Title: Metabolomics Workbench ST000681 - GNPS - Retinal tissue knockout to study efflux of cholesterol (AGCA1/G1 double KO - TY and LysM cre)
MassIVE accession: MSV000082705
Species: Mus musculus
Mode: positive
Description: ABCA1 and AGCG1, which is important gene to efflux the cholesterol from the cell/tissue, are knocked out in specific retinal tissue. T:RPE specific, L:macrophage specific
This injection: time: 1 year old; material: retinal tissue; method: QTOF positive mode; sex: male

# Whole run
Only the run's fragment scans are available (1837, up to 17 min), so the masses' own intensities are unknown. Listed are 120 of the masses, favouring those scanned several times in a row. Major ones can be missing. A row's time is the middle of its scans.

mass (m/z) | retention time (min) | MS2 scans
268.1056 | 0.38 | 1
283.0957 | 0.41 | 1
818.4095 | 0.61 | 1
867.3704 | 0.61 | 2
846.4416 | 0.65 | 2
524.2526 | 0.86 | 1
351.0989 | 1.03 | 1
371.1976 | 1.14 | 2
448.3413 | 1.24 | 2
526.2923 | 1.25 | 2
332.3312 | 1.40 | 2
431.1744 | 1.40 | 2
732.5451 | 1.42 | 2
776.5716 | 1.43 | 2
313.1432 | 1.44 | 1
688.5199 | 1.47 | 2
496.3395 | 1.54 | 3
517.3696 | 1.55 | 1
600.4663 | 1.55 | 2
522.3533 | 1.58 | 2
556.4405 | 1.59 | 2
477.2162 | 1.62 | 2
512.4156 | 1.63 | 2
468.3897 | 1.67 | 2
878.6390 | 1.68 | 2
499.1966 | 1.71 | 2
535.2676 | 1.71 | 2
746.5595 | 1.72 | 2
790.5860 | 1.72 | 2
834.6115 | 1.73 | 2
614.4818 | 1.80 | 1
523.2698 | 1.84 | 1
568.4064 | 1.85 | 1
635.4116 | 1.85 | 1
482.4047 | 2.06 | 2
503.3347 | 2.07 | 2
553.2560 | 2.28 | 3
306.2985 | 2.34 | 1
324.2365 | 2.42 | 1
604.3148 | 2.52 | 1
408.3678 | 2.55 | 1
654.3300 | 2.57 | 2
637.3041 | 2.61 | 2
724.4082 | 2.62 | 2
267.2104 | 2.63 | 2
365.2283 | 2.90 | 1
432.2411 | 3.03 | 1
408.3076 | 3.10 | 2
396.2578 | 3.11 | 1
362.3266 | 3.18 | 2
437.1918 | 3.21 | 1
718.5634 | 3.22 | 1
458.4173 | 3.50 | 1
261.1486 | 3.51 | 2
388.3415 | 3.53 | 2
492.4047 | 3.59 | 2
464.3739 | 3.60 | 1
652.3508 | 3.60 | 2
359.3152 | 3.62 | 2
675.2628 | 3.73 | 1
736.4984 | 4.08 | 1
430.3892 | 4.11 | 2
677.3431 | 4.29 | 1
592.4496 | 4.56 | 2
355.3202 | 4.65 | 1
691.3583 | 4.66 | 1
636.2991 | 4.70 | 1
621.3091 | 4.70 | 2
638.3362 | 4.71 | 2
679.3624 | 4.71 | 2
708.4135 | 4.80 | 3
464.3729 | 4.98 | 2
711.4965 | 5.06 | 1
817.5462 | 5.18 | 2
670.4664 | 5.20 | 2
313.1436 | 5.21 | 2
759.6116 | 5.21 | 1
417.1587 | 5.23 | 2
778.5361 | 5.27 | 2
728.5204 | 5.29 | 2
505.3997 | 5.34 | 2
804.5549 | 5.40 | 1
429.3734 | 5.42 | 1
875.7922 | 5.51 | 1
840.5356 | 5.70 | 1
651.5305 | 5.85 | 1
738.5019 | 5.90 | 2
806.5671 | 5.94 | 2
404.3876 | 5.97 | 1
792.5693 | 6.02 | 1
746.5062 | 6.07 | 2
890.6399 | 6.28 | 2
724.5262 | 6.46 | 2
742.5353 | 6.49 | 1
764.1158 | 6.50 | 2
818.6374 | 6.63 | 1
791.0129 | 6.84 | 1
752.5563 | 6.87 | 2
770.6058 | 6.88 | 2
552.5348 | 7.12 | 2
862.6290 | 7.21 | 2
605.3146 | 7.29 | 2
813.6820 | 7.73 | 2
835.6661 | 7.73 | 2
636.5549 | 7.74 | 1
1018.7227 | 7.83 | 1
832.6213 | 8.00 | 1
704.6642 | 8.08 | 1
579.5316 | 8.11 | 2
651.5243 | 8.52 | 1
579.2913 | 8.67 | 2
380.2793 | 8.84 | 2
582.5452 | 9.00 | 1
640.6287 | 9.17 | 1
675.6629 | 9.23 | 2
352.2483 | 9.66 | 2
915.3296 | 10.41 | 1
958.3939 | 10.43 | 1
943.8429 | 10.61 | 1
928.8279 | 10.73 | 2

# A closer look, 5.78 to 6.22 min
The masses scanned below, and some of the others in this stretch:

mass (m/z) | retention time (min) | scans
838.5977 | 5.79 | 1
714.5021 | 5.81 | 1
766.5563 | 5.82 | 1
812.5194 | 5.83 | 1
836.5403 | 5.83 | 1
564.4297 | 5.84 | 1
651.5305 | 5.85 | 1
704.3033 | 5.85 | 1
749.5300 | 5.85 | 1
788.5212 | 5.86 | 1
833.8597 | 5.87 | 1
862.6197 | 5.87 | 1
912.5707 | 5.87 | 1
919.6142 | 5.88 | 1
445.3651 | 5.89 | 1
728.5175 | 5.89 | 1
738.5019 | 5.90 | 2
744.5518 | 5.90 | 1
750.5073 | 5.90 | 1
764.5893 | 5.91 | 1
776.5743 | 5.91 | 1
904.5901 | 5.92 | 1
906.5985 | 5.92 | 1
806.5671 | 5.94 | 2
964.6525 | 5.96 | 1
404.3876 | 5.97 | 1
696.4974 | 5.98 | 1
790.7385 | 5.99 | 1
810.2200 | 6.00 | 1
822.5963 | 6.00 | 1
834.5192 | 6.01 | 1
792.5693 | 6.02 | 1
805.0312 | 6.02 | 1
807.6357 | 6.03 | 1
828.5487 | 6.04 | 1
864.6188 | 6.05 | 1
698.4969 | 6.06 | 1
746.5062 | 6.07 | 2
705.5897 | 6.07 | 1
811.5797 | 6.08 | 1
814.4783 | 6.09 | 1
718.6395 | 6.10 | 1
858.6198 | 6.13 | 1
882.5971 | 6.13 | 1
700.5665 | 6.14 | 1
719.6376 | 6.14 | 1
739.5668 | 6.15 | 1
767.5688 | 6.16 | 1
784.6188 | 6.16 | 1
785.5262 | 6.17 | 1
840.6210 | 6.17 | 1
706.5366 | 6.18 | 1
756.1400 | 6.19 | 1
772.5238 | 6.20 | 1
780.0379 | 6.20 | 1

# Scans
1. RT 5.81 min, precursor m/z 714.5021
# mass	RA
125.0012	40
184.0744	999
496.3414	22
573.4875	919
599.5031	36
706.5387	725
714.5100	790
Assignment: Tentative composition C39H73NO8P+. This scan alone may not settle the call.
Annotated peaks:
- 714.5100 C39H73NO8P+ (precursor)
- 573.4875 C37H65O4+
- 184.0744 C5H15NO4P+
- 125.0012 C2H6O4P+

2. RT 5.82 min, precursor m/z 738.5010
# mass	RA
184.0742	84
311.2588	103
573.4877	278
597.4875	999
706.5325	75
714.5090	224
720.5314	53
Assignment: Composition C41H73NO8P+; not identified further.

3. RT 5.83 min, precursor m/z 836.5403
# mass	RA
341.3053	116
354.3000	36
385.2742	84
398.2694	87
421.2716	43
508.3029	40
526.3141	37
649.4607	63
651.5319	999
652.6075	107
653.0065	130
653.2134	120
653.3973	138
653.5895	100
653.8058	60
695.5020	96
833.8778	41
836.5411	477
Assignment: Level 3: PS 40:6 | C46H78NO10P | [M+H]+. Only the total of carbons and double bonds is known.
Annotated peaks:
- 836.5411 C46H79NO10P+ (precursor)
- 695.5020 C40H72O7P+
- 653.5895 C44H77O3+
- 652.6075 C44H78NO2+
- 649.4607 C38H66O6P+
- 508.3029 C24H47NO8P+
- 341.3053 C21H41O3+

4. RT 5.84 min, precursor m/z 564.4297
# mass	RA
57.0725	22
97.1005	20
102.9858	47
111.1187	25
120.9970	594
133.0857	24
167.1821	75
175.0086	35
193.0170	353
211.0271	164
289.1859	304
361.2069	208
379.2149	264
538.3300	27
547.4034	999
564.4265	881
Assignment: Composition C30H62NO6S+; not identified further.
Annotated peaks:
- 564.4265 C30H62NO6S+ (precursor)
- 547.4034 C30H59O6S+ loss of NH3
- 379.2149 C18H35O6S+
- 211.0271 C6H11O6S+
- 193.0170 C6H9O5S+
- 102.9858 C3H3O2S+

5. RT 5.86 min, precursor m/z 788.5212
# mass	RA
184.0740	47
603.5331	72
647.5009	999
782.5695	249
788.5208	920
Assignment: phosphatidylethanolamine; PE 40:8; C45H74NO8P; [M+H]+.
Annotated peaks:
- 788.5208 C45H75NO8P+ (precursor)
- 603.5331 C39H71O4+

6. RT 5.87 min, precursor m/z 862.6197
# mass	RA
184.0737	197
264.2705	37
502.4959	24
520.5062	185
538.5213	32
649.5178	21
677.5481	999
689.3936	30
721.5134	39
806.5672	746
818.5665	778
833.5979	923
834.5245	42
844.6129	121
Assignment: Ion C46H88NO13+, likely [M+H]+ of C46H87NO13; structure open. This scan alone may not settle the call.
Annotated peaks:
- 844.6129 C46H86NO12+ loss of H2O
- 833.5979 C45H85O13+ loss of CH3N
- 818.5665 C43H80NO13+ loss of C3H8
- 806.5672 C42H80NO13+ loss of C4H8
- 520.5062 C34H66NO2+

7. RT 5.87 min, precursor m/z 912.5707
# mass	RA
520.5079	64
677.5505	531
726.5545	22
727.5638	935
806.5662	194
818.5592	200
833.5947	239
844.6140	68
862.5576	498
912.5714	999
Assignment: [M+H]+ of PS 46:10, C52H82NO10P (rule-based lipid annotation).
Annotated peaks:
- 912.5714 C52H83NO10P+ (precursor)
- 862.5576 C48H81NO10P+ loss of C4H2
- 520.5079 C34H66NO2+

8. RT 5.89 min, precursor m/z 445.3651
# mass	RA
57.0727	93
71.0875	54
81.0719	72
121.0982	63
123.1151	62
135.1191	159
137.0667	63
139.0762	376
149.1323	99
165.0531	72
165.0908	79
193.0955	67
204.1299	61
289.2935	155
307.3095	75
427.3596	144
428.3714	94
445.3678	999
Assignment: Tentative composition C29H49O3+.

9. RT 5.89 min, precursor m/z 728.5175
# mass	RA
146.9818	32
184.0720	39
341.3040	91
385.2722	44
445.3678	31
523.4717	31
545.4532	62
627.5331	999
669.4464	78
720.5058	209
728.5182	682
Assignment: Ion C40H75NO8P+, likely [M+H]+ of C40H74NO8P; structure open. This scan alone may not settle the call.
Annotated peaks:
- 728.5182 C40H75NO8P+ (precursor)
- 669.4464 C37H66O8P+ loss of C3H9N
- 341.3040 C21H41O3+

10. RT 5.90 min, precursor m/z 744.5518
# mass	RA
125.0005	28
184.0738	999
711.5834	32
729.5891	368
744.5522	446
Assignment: Composition C41H79NO8P+; not identified further.
Annotated peaks:
- 744.5522 C41H79NO8P+ (precursor)
- 184.0738 C5H15NO4P+

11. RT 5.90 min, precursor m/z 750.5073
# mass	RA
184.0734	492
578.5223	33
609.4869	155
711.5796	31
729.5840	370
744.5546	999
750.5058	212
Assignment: Tentative composition C42H73NO8P+. Some main peaks are unassigned, so the spectrum may be mixed.

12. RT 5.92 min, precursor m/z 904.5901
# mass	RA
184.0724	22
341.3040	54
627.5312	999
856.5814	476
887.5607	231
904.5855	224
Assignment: Composition C47H87NO13P+; not identified further. Class: Glycerophospholipids.
Annotated peaks:
- 904.5855 C47H87NO13P+ (precursor)
- 887.5607 C47H84O13P+ loss of NH3
- 341.3040 C21H41O3+

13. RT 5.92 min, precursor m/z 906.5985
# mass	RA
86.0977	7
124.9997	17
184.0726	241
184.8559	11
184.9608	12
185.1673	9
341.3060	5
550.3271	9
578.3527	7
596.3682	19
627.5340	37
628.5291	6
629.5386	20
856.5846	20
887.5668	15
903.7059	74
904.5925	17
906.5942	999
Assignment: phosphatidylcholine; PC 46:12; C54H84NO8P; [M+H]+. Sum composition; the individual chains are not resolved.
Annotated peaks:
- 856.5846 C50H83NO8P+ loss of C4H2
- 627.5340 C41H71O4+
- 596.3682 C32H55NO7P+
- 184.0726 C5H15NO4P+
- 124.9997 C2H6O4P+

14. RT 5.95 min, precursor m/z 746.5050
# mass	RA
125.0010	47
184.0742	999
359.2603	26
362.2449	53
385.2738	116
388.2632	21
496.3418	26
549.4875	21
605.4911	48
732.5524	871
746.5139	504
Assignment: Tentative composition C43H73NO7P+.
Annotated peaks:
- 746.5139 C43H73NO7P+ (precursor)
- 362.2449 C18H37NO4P+
- 184.0742 C5H15NO4P+
- 125.0010 C2H6O4P+

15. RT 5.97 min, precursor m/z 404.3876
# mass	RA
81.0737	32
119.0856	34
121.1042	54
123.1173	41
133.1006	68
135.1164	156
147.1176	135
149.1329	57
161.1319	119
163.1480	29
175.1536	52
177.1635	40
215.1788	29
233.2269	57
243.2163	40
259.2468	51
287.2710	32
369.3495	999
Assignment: Composition C27H50NO+; not identified further.

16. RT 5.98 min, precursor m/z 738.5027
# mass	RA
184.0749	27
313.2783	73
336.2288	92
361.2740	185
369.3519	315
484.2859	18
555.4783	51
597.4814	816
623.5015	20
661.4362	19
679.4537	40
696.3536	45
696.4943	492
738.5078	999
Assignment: Probably PE 36:5, C41H72NO8P, as [M+H]+.
Annotated peaks:
- 738.5078 C41H73NO8P+ (precursor)
- 696.4943 C39H71NO7P+ loss of C2H2O
- 555.4783 C37H63O3+
- 369.3519 C27H45+
- 361.2740 C23H37O3+
- 336.2288 C16H35NO4P+

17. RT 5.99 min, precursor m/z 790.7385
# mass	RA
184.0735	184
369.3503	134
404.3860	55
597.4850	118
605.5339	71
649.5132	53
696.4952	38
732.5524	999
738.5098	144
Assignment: Tentative composition C54H96NO2+. Some main peaks are unassigned, so the spectrum may be mixed.

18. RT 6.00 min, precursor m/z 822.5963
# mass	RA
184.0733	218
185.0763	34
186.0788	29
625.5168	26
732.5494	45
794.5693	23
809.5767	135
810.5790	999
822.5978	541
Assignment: Tentative composition C47H85NO8P+. This scan alone may not settle the call. Some main peaks are unassigned, so the spectrum may be mixed.

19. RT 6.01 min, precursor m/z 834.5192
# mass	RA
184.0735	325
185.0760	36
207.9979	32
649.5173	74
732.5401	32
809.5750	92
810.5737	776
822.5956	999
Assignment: Tentative composition C44H78NNaO10P+. This scan alone may not settle the call. Some main peaks are unassigned, so the spectrum may be mixed.

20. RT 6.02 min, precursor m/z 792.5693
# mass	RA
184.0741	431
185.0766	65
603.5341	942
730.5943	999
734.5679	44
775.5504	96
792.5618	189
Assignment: Tentative composition C42H83NO10P+. This scan alone may not settle the call.
Annotated peaks:
- 775.5504 C42H80O10P+ loss of NH3
- 734.5679 C40H81NO8P+ loss of C2H2O2
- 603.5341 C39H71O4+
- 184.0741 C5H15NO4P+

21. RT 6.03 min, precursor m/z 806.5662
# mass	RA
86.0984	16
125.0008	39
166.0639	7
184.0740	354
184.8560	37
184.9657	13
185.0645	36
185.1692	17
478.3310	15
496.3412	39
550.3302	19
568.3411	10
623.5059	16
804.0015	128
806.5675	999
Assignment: phosphatidylcholine; PC 38:6; C46H80NO8P; [M+H]+.
Annotated peaks:
- 806.5675 C46H81NO8P+ (precursor)
- 550.3302 C30H49NO6P+
- 478.3310 C24H49NO6P+
- 184.0740 C5H15NO4P+
- 125.0008 C2H6O4P+

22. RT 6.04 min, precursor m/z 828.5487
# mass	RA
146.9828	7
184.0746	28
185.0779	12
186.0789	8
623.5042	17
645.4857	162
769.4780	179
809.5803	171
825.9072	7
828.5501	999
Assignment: Ion C46H80NNaO8P+, likely [M+Na]+ of C46H80NO8P; structure open. Class: Glycerophospholipids. This scan alone may not settle the call.
Annotated peaks:
- 828.5501 C46H80NNaO8P+ (precursor)
- 769.4780 C43H71NaO8P+ loss of C3H9N

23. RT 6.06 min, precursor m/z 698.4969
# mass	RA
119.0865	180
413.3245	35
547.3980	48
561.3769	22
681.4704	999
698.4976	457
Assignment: Tentative composition C42H68NO7+.
Structure candidates for C42H64O7 [M+NH4]+, most likely first:
- 0.14 CCCCCCCCCCCCCCCCCC(=O)OCC(O)C1OC(c2ccc(C)c(C)c2)OC2COC(c3ccc(C)c(C)c3)OC21
- 0.86 not listed
Annotated peaks:
- 698.4976 C42H68NO7+ (precursor)
- 681.4704 C42H65O7+ loss of NH3
- 547.3980 C33H55O6+
- 119.0865 C9H11+

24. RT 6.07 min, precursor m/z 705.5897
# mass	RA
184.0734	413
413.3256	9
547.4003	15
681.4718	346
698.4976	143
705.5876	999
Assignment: SM 34:0;O2, C39H81N2O6P, [M+H]+; sphingomyelin by its class-specific fragments.
Annotated peaks:
- 705.5876 C39H82N2O6P+ (precursor)
- 184.0734 C5H15NO4P+

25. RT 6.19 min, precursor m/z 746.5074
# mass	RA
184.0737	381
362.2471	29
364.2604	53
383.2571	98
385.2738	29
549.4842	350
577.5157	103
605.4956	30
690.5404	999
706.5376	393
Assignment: Tentative composition C43H73NO7P+. This scan alone may not settle the call.

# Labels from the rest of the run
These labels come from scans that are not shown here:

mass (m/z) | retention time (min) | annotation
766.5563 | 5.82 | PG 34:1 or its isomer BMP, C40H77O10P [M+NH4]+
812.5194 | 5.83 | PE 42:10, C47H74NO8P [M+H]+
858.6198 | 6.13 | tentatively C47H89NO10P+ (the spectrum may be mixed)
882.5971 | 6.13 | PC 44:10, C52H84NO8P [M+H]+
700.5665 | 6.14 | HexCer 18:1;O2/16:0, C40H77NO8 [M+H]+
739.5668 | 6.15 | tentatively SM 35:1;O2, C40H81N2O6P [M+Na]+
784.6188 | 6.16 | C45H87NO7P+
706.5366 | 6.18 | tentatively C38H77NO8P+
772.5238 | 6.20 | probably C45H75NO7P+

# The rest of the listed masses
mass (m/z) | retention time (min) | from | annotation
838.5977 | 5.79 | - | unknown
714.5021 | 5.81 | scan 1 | tentatively C39H73NO8P+
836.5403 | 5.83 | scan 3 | PS 40:6, C46H78NO10P [M+H]+
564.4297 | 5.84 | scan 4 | C30H62NO6S+
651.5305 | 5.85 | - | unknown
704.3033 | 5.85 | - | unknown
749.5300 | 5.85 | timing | probably [M+H]+ of the molecule that gives 766.5563 (PG 34:1 or its isomer BMP)
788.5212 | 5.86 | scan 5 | PE 40:8, C45H74NO8P [M+H]+
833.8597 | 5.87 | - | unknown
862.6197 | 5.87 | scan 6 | probably C46H87NO13 [M+H]+
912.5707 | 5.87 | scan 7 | PS 46:10, C52H82NO10P [M+H]+
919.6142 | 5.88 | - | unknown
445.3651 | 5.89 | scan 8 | tentatively C29H49O3+
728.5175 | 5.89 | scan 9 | probably C40H74NO8P [M+H]+
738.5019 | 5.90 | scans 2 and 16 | likely PE 36:5, C41H72NO8P [M+H]+
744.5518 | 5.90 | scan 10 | C41H79NO8P+
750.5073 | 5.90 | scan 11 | tentatively C42H73NO8P+ (the spectrum may be mixed)
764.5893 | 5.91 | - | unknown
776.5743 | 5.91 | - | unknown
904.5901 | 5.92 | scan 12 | C47H87NO13P+
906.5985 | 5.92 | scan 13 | PC 46:12, C54H84NO8P [M+H]+
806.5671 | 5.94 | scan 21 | PC 38:6, C46H80NO8P [M+H]+
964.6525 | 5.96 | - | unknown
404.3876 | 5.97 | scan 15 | probably C27H50NO+
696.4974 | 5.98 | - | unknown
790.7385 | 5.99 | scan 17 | tentatively C54H96NO2+ (the spectrum may be mixed)
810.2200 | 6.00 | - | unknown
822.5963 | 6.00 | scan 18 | tentatively C47H85NO8P+ (the spectrum may be mixed)
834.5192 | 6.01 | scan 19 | tentatively C44H78NNaO10P+ (the spectrum may be mixed)
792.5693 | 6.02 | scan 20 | tentatively C42H83NO10P+
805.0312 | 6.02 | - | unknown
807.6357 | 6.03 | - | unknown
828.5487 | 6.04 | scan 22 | probably C46H80NO8P [M+Na]+
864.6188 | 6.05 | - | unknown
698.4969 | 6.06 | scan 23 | tentatively C42H68NO7+
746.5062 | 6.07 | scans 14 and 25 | tentatively C43H73NO7P+
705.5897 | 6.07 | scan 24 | SM 34:0;O2, C39H81N2O6P [M+H]+
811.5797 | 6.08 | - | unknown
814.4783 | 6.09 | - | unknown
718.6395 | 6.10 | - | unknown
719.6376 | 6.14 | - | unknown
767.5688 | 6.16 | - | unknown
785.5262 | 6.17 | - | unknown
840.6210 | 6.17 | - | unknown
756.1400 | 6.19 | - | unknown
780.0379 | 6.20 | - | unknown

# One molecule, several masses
- At 5.82 min, 2 masses probably come from one molecule, PG 34:1 or its isomer BMP (C40H77O10P): 766.5563 [M+NH4]+ and 749.5300 [M+H]+.